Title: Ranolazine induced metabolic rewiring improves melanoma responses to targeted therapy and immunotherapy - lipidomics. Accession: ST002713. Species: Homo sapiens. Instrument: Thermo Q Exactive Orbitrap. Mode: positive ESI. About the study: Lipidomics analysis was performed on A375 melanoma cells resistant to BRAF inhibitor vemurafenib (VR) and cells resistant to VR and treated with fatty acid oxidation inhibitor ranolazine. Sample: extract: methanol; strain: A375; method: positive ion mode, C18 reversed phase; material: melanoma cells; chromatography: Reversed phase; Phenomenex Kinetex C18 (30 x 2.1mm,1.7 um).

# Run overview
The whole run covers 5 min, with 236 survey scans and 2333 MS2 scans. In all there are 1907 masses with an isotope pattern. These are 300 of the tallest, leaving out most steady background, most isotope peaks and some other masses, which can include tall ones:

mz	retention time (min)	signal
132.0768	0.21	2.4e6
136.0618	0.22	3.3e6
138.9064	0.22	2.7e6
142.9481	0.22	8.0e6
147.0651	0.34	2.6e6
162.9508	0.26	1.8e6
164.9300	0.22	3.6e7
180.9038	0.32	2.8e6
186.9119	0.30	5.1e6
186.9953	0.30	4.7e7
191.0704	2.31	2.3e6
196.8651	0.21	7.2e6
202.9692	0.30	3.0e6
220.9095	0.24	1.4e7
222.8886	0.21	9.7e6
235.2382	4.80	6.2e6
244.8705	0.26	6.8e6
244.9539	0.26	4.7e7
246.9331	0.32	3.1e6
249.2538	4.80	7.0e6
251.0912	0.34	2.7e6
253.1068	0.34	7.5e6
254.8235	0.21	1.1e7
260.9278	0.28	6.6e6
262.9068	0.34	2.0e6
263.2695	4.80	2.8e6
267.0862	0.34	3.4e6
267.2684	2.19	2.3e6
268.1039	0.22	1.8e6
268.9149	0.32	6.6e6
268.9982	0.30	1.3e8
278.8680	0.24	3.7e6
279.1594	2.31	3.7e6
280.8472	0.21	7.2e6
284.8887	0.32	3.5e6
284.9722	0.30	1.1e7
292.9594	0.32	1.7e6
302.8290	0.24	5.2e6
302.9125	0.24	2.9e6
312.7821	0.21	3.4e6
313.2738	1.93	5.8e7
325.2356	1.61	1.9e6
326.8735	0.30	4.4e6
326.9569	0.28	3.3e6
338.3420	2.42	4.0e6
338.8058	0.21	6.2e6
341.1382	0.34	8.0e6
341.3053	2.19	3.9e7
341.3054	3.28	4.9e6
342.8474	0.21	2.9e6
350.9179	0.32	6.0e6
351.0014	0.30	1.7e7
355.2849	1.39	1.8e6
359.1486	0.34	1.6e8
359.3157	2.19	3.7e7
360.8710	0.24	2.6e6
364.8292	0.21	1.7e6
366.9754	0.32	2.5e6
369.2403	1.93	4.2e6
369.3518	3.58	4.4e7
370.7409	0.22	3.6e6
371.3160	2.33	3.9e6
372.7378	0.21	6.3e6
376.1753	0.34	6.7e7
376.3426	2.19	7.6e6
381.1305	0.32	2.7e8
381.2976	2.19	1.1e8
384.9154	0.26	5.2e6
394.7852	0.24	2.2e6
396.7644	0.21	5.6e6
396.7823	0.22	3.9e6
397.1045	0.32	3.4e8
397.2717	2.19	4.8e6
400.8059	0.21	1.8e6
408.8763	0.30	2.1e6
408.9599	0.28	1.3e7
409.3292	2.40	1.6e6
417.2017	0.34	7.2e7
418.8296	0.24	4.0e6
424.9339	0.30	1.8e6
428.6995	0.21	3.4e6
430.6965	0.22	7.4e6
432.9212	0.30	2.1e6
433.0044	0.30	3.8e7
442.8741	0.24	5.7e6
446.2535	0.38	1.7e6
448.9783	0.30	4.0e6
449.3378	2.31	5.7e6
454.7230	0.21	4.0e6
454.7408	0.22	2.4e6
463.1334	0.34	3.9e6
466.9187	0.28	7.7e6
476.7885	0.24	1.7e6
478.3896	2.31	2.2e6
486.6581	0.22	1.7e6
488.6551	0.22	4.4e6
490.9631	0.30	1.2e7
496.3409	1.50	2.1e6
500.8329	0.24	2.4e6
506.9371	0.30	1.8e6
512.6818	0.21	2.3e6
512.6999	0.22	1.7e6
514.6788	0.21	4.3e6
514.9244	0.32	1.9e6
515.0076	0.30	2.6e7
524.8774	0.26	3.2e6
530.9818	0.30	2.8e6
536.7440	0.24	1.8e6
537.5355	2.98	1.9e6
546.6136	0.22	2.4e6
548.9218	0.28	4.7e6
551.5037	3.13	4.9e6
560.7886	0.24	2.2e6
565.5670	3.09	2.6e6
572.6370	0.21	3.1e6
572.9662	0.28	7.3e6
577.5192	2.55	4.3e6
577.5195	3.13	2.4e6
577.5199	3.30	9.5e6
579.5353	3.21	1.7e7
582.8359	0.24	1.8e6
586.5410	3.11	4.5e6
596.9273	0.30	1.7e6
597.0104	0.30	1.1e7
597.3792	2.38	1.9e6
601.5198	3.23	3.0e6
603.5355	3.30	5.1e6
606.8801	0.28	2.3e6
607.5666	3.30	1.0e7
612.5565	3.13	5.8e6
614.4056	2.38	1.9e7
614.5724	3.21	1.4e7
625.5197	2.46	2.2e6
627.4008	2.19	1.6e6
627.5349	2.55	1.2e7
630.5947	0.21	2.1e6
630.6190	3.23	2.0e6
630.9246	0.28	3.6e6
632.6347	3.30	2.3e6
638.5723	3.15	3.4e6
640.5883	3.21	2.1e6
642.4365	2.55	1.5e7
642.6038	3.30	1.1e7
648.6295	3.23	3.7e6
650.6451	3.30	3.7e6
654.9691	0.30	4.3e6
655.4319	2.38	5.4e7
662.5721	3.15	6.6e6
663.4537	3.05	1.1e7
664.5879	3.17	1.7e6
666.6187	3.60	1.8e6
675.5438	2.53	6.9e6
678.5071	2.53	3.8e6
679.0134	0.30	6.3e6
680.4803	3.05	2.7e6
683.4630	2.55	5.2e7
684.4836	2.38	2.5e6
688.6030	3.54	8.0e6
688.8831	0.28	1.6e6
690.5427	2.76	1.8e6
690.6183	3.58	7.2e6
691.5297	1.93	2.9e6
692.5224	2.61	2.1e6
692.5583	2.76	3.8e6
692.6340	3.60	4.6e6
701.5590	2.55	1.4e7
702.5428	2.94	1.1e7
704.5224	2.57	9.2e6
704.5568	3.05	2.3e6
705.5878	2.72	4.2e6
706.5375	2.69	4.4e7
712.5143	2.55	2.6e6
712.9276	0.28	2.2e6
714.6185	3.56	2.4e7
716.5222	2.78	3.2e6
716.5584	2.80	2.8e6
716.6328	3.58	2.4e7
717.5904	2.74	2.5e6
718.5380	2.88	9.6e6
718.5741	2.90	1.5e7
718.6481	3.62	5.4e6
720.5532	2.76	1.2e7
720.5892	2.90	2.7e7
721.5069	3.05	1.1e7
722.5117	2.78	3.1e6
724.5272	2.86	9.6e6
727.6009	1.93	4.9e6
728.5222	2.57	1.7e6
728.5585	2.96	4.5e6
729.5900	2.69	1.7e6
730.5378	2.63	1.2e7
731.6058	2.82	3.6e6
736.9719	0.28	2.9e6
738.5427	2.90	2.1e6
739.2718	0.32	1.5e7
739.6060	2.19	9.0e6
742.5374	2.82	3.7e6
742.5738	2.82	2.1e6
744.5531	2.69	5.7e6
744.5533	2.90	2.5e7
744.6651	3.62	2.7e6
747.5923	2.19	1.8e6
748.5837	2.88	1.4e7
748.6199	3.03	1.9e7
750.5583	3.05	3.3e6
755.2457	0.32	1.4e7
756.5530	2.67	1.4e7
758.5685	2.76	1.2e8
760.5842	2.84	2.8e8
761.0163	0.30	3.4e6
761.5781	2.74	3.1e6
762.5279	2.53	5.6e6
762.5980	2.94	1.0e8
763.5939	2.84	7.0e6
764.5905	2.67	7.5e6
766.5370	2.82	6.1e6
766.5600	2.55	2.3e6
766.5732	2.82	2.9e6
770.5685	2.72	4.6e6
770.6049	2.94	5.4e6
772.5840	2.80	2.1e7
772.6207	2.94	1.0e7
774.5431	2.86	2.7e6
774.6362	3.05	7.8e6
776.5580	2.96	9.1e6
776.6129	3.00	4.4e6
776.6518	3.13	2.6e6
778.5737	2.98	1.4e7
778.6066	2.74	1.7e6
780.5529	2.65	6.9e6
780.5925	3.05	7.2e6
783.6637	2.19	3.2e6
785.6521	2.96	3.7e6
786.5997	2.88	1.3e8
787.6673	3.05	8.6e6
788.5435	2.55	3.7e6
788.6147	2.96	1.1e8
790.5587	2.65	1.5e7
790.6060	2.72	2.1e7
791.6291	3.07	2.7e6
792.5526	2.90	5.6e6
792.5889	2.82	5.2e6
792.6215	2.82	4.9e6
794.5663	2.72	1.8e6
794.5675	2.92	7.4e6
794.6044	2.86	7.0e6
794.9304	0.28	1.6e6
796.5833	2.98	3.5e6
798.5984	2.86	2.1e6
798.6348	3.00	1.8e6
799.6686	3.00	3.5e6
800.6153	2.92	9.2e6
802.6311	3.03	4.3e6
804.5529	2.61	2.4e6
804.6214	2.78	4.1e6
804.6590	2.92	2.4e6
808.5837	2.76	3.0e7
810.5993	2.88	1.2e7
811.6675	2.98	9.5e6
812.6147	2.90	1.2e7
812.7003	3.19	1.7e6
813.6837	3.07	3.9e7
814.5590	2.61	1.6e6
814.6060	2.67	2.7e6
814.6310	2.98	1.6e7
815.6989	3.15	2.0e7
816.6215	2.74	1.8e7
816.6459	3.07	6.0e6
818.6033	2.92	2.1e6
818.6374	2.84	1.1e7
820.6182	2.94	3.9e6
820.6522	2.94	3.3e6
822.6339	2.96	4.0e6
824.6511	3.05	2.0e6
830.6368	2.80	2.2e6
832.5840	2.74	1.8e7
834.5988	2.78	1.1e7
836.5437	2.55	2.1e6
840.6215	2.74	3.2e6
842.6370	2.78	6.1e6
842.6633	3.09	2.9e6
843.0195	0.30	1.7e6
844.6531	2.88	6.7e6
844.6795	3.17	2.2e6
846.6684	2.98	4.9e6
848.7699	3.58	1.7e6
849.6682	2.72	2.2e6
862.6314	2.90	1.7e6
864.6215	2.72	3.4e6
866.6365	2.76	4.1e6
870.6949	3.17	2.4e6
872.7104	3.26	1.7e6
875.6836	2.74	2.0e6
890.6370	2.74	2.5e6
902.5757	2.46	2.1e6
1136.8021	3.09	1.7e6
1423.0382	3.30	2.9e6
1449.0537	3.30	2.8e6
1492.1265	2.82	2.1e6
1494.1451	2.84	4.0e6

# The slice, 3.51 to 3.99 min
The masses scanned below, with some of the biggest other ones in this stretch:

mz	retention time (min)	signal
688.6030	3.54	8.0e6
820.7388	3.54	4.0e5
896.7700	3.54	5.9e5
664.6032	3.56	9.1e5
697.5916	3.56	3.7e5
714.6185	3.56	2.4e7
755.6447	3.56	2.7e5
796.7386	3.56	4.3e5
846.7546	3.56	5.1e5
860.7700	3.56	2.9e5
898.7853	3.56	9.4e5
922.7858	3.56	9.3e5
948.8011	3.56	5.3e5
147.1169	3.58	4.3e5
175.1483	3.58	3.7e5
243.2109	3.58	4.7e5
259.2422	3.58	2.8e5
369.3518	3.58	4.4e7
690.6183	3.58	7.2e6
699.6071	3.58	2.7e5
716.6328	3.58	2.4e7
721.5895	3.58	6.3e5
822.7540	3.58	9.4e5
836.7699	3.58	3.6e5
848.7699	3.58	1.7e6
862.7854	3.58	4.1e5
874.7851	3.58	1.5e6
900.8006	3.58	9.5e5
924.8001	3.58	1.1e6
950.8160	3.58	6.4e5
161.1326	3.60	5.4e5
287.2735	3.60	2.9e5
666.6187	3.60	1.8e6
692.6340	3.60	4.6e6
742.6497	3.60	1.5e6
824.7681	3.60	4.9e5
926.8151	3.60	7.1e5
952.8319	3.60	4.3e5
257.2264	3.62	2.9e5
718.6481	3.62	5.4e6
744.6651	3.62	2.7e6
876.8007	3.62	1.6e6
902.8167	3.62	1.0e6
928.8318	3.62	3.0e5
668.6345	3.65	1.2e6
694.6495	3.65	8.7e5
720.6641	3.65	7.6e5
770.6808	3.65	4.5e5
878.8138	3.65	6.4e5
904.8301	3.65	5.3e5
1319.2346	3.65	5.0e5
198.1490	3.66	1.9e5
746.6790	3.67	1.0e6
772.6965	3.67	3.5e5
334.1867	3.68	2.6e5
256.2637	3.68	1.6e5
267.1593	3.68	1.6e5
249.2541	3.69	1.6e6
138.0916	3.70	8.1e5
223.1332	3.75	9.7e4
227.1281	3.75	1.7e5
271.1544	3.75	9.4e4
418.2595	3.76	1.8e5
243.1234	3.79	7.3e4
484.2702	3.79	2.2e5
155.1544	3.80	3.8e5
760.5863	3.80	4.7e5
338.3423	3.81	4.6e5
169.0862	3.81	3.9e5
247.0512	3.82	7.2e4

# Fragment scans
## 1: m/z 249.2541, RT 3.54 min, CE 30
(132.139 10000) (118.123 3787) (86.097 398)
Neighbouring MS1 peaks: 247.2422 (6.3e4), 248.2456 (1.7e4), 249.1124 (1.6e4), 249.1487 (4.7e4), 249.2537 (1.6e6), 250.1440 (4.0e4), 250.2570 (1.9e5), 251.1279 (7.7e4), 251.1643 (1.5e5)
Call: By mass alone: 132.139 C7H18NO+, 118.123 C6H16NO+.

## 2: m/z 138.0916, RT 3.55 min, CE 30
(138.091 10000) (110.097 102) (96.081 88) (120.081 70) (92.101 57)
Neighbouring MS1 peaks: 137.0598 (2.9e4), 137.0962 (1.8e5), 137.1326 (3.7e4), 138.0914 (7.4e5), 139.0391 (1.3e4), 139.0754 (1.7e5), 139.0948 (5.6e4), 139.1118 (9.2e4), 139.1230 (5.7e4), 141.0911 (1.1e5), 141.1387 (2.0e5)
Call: Ion formula C8H12NO+; adduct and structure open.
Assigned peaks: 138.091: precursor; 120.081: C8H10N+ loss of H2O; 110.097: C7H12N+ loss of CO; 96.081: C6H10N+ loss of C2H2O

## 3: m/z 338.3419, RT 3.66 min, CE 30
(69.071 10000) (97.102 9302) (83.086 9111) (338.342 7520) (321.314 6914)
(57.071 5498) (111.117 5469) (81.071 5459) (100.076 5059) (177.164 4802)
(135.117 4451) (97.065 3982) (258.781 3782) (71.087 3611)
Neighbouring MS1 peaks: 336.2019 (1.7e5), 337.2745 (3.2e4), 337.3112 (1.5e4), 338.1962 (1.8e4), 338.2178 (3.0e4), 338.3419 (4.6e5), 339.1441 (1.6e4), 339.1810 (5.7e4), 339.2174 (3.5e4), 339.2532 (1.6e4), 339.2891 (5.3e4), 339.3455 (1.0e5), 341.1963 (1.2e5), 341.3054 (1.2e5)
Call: [M+H]+ of C22H43NO. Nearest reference: FA 22:1 amide; the fit is partial. Belongs to fatty acid amide.
Assigned peaks: 338.342: precursor; 177.164: C13H21+; 135.117: C10H15+; 111.117: C8H15+; 100.076: C5H10NO+; 97.102: C7H13+; 83.086: C6H11+; 81.071: C6H9+; 71.087: C5H11+; 69.071: C5H9+; 57.071: C4H9+

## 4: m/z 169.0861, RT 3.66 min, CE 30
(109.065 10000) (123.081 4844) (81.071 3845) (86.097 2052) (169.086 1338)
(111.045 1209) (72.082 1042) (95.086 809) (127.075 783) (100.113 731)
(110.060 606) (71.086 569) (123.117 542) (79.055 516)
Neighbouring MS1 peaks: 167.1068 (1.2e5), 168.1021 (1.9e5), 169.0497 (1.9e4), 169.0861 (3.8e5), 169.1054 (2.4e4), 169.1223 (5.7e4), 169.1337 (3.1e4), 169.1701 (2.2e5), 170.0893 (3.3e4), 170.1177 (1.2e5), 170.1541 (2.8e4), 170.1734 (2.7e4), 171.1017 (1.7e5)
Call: Precursor loses CH2O2 to 123.081, C2H4O2 to 109.065. By mass alone: 111.045 C6H7O2+, 109.065 C7H9O+, 95.086 C7H11+, 81.071 C6H9+, 79.055 C6H7+, 71.086 C5H11+. The spectrum may be mixed.

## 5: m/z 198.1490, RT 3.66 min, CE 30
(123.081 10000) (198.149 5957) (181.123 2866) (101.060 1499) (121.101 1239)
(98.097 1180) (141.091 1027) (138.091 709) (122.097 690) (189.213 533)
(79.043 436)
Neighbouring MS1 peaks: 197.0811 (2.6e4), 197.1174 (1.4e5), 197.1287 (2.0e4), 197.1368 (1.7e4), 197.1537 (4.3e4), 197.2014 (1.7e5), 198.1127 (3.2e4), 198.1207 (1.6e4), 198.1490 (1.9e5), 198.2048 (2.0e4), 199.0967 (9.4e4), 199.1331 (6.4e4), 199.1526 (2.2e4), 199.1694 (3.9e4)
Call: Ion formula C11H20NO2+; adduct and structure open.
Assigned peaks: 198.149: precursor; 181.123: C11H17O2+ loss of NH3; 141.091: C8H13O2+ loss of C3H7N; 138.091: C8H12NO+ loss of C3H8O; 123.081: C8H11O+ loss of C3H9NO; 122.097: C8H12N+ loss of C3H8O2; 121.101: C9H13+ loss of C2H7NO2; 101.060: C5H9O2+ loss of C6H11N; 98.097: C6H12N+ loss of C5H8O2

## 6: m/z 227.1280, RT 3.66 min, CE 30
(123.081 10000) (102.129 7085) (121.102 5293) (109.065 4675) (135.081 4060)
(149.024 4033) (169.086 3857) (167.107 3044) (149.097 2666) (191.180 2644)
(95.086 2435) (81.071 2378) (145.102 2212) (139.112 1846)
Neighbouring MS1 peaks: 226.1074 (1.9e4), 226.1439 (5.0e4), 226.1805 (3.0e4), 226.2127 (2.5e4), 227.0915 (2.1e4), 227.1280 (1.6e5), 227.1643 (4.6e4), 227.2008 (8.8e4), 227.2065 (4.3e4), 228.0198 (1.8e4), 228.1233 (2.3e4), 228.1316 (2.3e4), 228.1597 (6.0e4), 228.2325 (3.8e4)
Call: Ion formula C12H19O4+; adduct and structure open.
Assigned peaks: 167.107: C10H15O2+ loss of C2H4O2; 149.097: C10H13O+ loss of C2H6O3; 145.102: C11H13+; 139.112: C9H15O+ loss of C3H4O3; 135.081: C9H11O+ loss of C3H8O3; 123.081: C8H11O+ loss of C4H8O3; 121.102: C9H13+ loss of C3H6O4; 109.065: C7H9O+ loss of C5H10O3; 95.086: C7H11+ loss of C5H8O4; 81.071: C6H9+ loss of C6H10O4

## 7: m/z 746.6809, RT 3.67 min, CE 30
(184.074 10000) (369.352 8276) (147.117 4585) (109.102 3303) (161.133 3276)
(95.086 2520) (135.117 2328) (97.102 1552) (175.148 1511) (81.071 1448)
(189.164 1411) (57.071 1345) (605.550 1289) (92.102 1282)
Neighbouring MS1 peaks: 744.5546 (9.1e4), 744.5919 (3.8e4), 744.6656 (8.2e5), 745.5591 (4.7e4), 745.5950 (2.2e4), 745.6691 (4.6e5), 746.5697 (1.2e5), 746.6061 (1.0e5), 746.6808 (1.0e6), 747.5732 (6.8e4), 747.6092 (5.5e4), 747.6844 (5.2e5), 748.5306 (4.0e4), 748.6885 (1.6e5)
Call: Fragments are those of a cholesteryl ester. Mass fits CE 24:4, C51H84O2, as [M+NH4]+.
Assigned peaks: 175.148: C13H19+; 161.133: C12H17+; 147.117: C11H15+; 135.117: C10H15+; 109.102: C8H13+; 97.102: C7H13+; 95.086: C7H11+; 81.071: C6H9+; 57.071: C4H9+

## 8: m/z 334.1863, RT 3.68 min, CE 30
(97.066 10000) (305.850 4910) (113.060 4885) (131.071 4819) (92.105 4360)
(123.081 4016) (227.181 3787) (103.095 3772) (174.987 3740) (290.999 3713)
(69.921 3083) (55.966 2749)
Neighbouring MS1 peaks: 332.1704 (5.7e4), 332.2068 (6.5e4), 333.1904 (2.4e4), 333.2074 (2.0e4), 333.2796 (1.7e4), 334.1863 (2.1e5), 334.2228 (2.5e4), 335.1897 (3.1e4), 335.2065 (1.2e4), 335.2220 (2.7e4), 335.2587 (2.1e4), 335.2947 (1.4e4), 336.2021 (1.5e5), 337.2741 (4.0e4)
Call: Ion formula C15H28NO7+; adduct and structure open. A better scan would help confirm this.

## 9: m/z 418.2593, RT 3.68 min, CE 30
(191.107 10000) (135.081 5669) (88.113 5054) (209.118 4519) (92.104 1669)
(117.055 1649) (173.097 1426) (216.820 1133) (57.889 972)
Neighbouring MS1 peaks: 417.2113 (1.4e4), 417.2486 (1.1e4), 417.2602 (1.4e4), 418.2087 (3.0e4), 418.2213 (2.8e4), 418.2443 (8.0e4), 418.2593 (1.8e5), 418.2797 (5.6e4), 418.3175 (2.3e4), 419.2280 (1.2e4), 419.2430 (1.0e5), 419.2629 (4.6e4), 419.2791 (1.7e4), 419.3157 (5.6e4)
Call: Ion formula C24H36NO5+; adduct and structure open. Class: Benzene and substituted derivatives.
Assigned peaks: 209.118: C12H17O3+; 191.107: C12H15O2+; 173.097: C12H13O+; 135.081: C9H11O+; 117.055: C5H9O3+

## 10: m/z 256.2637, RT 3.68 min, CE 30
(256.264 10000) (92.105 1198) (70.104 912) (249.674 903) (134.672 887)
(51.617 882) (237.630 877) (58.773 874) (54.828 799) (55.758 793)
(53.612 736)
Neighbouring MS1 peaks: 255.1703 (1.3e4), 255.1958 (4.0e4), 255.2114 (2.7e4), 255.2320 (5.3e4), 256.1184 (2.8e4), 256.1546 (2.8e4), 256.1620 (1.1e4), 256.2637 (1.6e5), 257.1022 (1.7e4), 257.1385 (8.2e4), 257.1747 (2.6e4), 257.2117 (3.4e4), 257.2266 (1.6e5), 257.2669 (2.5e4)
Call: Ion formula C16H34NO+; adduct and structure open. A better scan would help confirm this.

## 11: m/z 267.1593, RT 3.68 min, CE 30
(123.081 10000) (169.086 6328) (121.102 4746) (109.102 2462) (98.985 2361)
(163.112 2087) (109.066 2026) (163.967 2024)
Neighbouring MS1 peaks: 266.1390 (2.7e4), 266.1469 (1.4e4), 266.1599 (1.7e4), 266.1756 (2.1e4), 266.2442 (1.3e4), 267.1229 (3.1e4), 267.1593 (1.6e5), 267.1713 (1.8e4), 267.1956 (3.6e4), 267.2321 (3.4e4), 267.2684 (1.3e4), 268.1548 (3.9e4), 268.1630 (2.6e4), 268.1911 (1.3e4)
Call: Ion formula C15H23O4+; adduct and structure open.
Assigned peaks: 169.086: C9H13O3+ loss of C6H10O; 163.112: C11H15O+ loss of C4H8O3; 123.081: C8H11O+ loss of C7H12O3; 121.102: C9H13+ loss of C6H10O4; 109.102: C8H13+ loss of C7H10O4; 109.066: C7H9O+ loss of C8H14O3

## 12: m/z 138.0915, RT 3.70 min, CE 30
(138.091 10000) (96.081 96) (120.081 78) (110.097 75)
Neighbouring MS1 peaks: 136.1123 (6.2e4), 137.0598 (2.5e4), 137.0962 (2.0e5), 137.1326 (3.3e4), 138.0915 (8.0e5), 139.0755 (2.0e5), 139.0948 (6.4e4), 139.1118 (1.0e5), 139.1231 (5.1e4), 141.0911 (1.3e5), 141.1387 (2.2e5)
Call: Ion formula C8H12NO+; adduct and structure open.
Possible structures for C8H11NO [M+H]+ (probability): 1,2,3,4,5,6-hexahydro-7H-cyclopenta[b]pyridin-7-one, O=C1CCC2=C1NCCC2 (0.18); none of these (0.82)
Assigned peaks: 138.091: precursor; 120.081: C8H10N+ loss of H2O; 110.097: C7H12N+ loss of CO; 96.081: C6H10N+ loss of C2H2O

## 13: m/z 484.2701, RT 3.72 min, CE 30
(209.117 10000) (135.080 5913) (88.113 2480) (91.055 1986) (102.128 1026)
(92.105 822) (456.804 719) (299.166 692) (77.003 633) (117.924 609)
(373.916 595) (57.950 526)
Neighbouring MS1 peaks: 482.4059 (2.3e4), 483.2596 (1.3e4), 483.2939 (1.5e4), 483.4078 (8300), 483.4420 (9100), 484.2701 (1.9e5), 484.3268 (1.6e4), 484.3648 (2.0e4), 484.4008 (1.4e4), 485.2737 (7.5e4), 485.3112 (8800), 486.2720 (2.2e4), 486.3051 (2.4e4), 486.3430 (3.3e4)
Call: Tentative composition C28H38NO6+. This ion alone may not settle the call.
Assigned peaks: 299.166: C19H23O3+ loss of C9H15NO3; 135.080: C9H11O+; 102.128: C6H16N+; 91.055: C7H7+; 88.113: C5H14N+

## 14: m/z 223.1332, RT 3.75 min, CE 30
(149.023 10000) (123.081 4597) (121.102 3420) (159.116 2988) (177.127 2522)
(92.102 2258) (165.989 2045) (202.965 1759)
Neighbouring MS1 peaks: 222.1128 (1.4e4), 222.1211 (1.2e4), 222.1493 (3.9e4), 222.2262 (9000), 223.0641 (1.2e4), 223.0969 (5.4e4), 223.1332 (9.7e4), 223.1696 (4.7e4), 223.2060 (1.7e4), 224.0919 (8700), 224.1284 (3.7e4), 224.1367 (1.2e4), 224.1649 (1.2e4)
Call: Likely formula C13H18O3 ([M+H]+, ion C13H19O3+). Much of the strong signal is not assigned to this ion. The spectrum may be mixed.

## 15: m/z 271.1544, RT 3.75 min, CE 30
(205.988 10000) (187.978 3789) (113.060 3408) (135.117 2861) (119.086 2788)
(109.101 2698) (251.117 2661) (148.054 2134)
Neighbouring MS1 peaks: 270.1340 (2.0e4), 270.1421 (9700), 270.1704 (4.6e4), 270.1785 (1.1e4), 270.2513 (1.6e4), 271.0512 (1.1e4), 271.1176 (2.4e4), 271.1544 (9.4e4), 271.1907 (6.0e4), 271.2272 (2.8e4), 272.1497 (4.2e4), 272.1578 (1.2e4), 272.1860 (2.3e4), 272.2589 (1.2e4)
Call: Tentative composition C14H23O5+. This ion alone may not settle the call. Much of the strong signal is not assigned to this ion. The spectrum may be mixed.

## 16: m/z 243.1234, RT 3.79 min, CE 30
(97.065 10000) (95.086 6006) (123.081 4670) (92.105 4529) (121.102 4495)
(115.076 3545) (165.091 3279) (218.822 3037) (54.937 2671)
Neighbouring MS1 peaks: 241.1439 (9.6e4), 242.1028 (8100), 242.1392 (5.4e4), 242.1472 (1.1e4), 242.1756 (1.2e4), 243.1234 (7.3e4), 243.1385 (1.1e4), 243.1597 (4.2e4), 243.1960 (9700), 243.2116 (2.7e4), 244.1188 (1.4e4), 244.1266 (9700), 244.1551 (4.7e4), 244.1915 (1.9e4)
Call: Tentative composition C12H19O5+. The spectrum may be mixed.
Assigned peaks: 165.091: C10H13O2+ loss of C2H6O3; 123.081: C8H11O+ loss of C4H8O4; 121.102: C9H13+ loss of C3H6O5; 115.076: C6H11O2+ loss of C6H8O3; 97.065: C6H9O+ loss of C6H10O4; 95.086: C7H11+ loss of C5H8O5

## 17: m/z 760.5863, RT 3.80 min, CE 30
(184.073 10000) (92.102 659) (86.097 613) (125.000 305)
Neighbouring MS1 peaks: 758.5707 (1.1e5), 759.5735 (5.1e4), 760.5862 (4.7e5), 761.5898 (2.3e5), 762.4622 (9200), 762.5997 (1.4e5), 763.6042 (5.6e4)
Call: Level 3: PC 34:1 | C42H82NO8P | [M+H]+.
Assigned peaks: 184.073: C5H15NO4P+; 86.097: C5H12N+

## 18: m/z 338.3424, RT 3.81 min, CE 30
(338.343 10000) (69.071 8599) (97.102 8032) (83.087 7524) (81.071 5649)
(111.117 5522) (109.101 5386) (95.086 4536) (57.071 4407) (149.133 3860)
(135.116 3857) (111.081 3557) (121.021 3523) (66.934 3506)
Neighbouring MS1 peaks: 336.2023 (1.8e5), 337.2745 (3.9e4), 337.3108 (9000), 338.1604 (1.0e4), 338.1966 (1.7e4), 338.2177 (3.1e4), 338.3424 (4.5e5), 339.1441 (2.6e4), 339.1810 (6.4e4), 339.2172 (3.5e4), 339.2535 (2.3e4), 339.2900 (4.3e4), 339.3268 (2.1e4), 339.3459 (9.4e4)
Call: Ion formula C22H44NO+; adduct and structure open.
Assigned peaks: 338.343: precursor; 149.133: C11H17+; 111.117: C8H15+; 111.081: C7H11O+; 109.101: C8H13+; 97.102: C7H13+; 95.086: C7H11+; 83.087: C6H11+; 81.071: C6H9+; 69.071: C5H9+; 57.071: C4H9+

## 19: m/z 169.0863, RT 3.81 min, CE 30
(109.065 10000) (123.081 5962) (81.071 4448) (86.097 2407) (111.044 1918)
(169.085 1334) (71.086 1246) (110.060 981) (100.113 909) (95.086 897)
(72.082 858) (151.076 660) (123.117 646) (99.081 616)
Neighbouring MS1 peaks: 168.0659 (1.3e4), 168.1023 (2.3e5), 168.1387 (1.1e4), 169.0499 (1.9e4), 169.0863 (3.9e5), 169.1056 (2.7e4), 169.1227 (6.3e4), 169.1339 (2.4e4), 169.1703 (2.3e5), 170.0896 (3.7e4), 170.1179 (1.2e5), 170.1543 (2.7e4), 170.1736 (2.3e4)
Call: Precursor loses CH2O2 to 123.081, C2H4O2 to 109.065. By mass alone: 111.044 C6H7O2+, 110.060 C6H8NO+, 109.065 C7H9O+, 99.081 C6H11O+, 95.086 C7H11+, 81.071 C6H9+, 71.086 C5H11+. The spectrum may be mixed.

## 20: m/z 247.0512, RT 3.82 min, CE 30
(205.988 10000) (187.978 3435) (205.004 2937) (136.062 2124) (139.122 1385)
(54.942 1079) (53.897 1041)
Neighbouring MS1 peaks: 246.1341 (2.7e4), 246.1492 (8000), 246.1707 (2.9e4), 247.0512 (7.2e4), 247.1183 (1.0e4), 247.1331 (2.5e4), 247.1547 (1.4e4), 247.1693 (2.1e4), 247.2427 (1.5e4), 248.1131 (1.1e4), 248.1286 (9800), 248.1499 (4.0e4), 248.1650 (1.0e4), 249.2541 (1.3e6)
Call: Reads as inorganic or metal-containing ion. The spectrum may be mixed.

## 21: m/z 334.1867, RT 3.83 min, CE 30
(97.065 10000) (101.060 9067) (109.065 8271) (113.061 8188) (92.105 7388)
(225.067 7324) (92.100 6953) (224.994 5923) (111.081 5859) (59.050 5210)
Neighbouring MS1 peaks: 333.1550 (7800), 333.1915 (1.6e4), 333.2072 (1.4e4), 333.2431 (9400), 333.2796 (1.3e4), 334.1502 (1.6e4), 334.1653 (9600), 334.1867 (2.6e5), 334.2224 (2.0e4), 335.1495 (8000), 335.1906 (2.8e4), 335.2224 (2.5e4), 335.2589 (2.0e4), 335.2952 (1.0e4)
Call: Likely formula C15H24O7 ([M+NH4]+, ion C15H28NO7+). A better scan would help confirm this.
Assigned peaks: 113.061: C6H9O2+; 111.081: C7H11O+; 109.065: C7H9O+; 101.060: C5H9O2+; 97.065: C6H9O+; 59.050: C3H7O+

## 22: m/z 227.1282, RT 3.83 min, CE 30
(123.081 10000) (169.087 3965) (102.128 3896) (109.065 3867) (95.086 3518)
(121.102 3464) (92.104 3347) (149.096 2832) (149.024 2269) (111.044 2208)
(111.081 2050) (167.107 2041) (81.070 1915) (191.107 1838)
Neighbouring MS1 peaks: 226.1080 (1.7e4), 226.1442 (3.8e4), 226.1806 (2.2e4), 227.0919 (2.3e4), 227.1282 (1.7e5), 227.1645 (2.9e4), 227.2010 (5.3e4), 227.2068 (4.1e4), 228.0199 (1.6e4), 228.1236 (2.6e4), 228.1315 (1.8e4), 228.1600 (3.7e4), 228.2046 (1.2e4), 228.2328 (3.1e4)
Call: Likely formula C12H18O4 ([M+H]+, ion C12H19O4+).
Assigned peaks: 191.107: C12H15O2+ loss of 2 H2O; 169.087: C9H13O3+ loss of C3H6O; 167.107: C10H15O2+ loss of C2H4O2; 149.096: C10H13O+ loss of C2H6O3; 123.081: C8H11O+ loss of C4H8O3; 121.102: C9H13+ loss of C3H6O4; 111.081: C7H11O+ loss of C5H8O3; 111.044: C6H7O2+ loss of C6H12O2; 109.065: C7H9O+ loss of C5H10O3; 95.086: C7H11+ loss of C5H8O4; 81.070: C6H9+ loss of C6H10O4

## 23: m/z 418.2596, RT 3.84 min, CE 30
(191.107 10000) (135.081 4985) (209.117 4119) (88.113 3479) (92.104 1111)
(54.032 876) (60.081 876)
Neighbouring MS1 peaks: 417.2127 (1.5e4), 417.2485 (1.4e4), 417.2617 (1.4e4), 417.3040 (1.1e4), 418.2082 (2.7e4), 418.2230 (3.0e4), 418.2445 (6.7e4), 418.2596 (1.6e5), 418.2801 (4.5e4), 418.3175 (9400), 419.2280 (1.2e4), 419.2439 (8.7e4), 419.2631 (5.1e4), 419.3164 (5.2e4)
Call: Tentative composition C24H36NO5+. Class: Benzene and substituted derivatives. A better scan would help confirm this. The spectrum may be mixed.
Assigned peaks: 191.107: C12H15O2+; 135.081: C9H11O+

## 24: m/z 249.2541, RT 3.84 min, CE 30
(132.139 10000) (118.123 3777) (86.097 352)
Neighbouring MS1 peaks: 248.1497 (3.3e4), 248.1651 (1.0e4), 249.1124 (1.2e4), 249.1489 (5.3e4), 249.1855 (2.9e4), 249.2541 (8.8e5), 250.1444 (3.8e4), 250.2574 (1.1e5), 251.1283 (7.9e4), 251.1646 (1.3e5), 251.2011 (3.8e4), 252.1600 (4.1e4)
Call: By mass alone: 132.139 C7H18NO+, 118.123 C6H16NO+.

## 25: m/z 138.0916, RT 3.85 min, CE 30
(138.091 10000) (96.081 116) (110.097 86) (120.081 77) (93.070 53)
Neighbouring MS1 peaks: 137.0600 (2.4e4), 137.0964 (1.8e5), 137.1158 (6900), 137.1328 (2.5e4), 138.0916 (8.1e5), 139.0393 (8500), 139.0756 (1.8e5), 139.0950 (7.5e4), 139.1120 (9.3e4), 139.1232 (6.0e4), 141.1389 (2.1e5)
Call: Ion formula C8H12NO+; adduct and structure open.
Possible structures for C8H11NO [M+H]+ (probability): 1,2,3,4,5,6-hexahydro-7H-cyclopenta[b]pyridin-7-one, O=C1CCC2=C1NCCC2 (0.18); none of these (0.82)
Assigned peaks: 138.091: precursor; 120.081: C8H10N+ loss of H2O; 110.097: C7H12N+ loss of CO; 96.081: C6H10N+ loss of C2H2O; 93.070: C7H9+ loss of CH3NO

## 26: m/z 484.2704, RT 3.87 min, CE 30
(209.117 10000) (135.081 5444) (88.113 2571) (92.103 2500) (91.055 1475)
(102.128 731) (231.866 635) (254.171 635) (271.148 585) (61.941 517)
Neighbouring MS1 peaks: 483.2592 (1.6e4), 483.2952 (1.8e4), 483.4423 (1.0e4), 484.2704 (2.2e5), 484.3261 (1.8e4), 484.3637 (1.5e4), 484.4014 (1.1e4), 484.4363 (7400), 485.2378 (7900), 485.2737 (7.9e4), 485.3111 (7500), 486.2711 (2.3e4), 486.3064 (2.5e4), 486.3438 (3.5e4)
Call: Tentative composition C28H38NO6+. This ion alone may not settle the call.
Assigned peaks: 209.117: C12H17O3+; 135.081: C9H11O+; 102.128: C6H16N+; 91.055: C7H7+; 88.113: C5H14N+

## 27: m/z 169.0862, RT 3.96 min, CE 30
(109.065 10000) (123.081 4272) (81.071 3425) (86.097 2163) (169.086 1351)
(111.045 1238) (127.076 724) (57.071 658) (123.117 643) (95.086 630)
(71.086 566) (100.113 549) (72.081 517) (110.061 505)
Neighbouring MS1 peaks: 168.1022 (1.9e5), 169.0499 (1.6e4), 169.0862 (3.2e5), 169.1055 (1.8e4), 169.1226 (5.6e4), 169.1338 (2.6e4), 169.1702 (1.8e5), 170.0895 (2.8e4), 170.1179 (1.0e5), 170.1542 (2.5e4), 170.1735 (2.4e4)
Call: Precursor loses CH2O2 to 123.081, C2H4O2 to 109.065. By mass alone: 111.045 C6H7O2+, 110.061 C6H8NO+, 109.065 C7H9O+, 95.086 C7H11+, 81.071 C6H9+, 71.086 C5H11+, 57.071 C4H9+. The spectrum may be mixed.

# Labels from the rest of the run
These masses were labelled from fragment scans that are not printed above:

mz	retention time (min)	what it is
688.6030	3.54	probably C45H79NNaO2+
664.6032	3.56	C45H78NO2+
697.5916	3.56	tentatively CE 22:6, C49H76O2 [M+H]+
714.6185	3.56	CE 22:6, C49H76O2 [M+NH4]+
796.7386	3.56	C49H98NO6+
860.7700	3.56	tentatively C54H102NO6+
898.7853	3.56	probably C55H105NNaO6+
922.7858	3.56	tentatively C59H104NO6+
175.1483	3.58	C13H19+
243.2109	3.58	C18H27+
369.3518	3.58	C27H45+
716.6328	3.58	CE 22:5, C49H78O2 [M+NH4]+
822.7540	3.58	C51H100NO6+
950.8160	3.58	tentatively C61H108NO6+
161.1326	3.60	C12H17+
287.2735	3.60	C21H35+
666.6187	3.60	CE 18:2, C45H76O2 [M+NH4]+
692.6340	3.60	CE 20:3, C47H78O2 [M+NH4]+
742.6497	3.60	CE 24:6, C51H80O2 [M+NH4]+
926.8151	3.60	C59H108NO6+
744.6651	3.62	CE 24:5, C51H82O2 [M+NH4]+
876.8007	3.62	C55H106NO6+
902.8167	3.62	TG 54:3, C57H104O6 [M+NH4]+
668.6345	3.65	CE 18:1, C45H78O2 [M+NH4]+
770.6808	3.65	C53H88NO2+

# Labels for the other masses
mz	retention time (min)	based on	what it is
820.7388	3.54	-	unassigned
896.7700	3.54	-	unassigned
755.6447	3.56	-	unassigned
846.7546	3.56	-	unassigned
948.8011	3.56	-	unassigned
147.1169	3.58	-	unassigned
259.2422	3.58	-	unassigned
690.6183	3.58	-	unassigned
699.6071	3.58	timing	probably [M+H]+ of the molecule that gives 716.6328 (CE 22:5)
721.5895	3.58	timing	probably [M+Na]+ of the molecule that gives 716.6328 (CE 22:5)
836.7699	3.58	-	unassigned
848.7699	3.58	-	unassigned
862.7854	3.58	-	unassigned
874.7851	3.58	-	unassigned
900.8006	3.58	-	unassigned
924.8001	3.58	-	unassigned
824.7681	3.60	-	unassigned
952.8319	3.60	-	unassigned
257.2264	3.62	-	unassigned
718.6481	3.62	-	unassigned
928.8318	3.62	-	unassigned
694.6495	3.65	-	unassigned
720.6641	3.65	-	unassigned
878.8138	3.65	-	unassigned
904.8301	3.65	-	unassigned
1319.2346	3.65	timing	probably [2M+NH4]+ of the molecule that gives 668.6345 (CE 18:1)
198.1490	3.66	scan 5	C11H20NO2+
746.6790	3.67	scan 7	CE 24:4, C51H84O2 [M+NH4]+
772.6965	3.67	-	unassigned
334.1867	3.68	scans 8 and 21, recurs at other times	probably C15H24O7 [M+NH4]+ (perhaps background, or a peak's tail)
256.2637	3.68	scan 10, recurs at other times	probably C16H34NO+ (perhaps background, or a peak's tail)
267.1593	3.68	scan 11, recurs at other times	C15H23O4+ (perhaps background, or a peak's tail)
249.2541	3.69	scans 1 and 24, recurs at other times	unassigned (perhaps background, or a peak's tail)
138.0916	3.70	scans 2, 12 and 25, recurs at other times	C8H12NO+ (perhaps background, or a peak's tail)
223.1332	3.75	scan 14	probably C13H18O3 [M+H]+ (the spectrum may be mixed)
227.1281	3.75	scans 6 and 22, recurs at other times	probably C12H18O4 [M+H]+ (perhaps background, or a peak's tail)
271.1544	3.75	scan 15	tentatively C14H23O5+ (the spectrum may be mixed)
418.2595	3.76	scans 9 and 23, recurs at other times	C24H36NO5+ (perhaps background, or a peak's tail)
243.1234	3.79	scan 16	tentatively C12H19O5+ (the spectrum may be mixed)
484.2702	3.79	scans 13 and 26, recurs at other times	tentatively C28H38NO6+ (perhaps background, or a peak's tail)
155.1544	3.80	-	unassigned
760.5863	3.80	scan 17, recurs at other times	PC 34:1, C42H82NO8P [M+H]+ (perhaps background, or a peak's tail)
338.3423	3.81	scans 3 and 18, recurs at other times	tentatively FA 22:1 amide or an isomer, C22H43NO [M+H]+, usually a lab contaminant (perhaps background, or a peak's tail)
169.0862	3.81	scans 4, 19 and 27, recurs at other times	unassigned (perhaps background, or a peak's tail)
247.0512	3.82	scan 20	probably an inorganic or metal-containing ion

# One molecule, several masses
- At 3.58 min, 3 masses probably come from one molecule, CE 22:5 (C49H78O2): 716.6328 [M+NH4]+, 699.6071 [M+H]+ and 721.5895 [M+Na]+.
- At 3.65 min, 2 masses probably come from one molecule, CE 18:1 (C45H78O2): 668.6345 [M+NH4]+ and 1319.2346 [2M+NH4]+.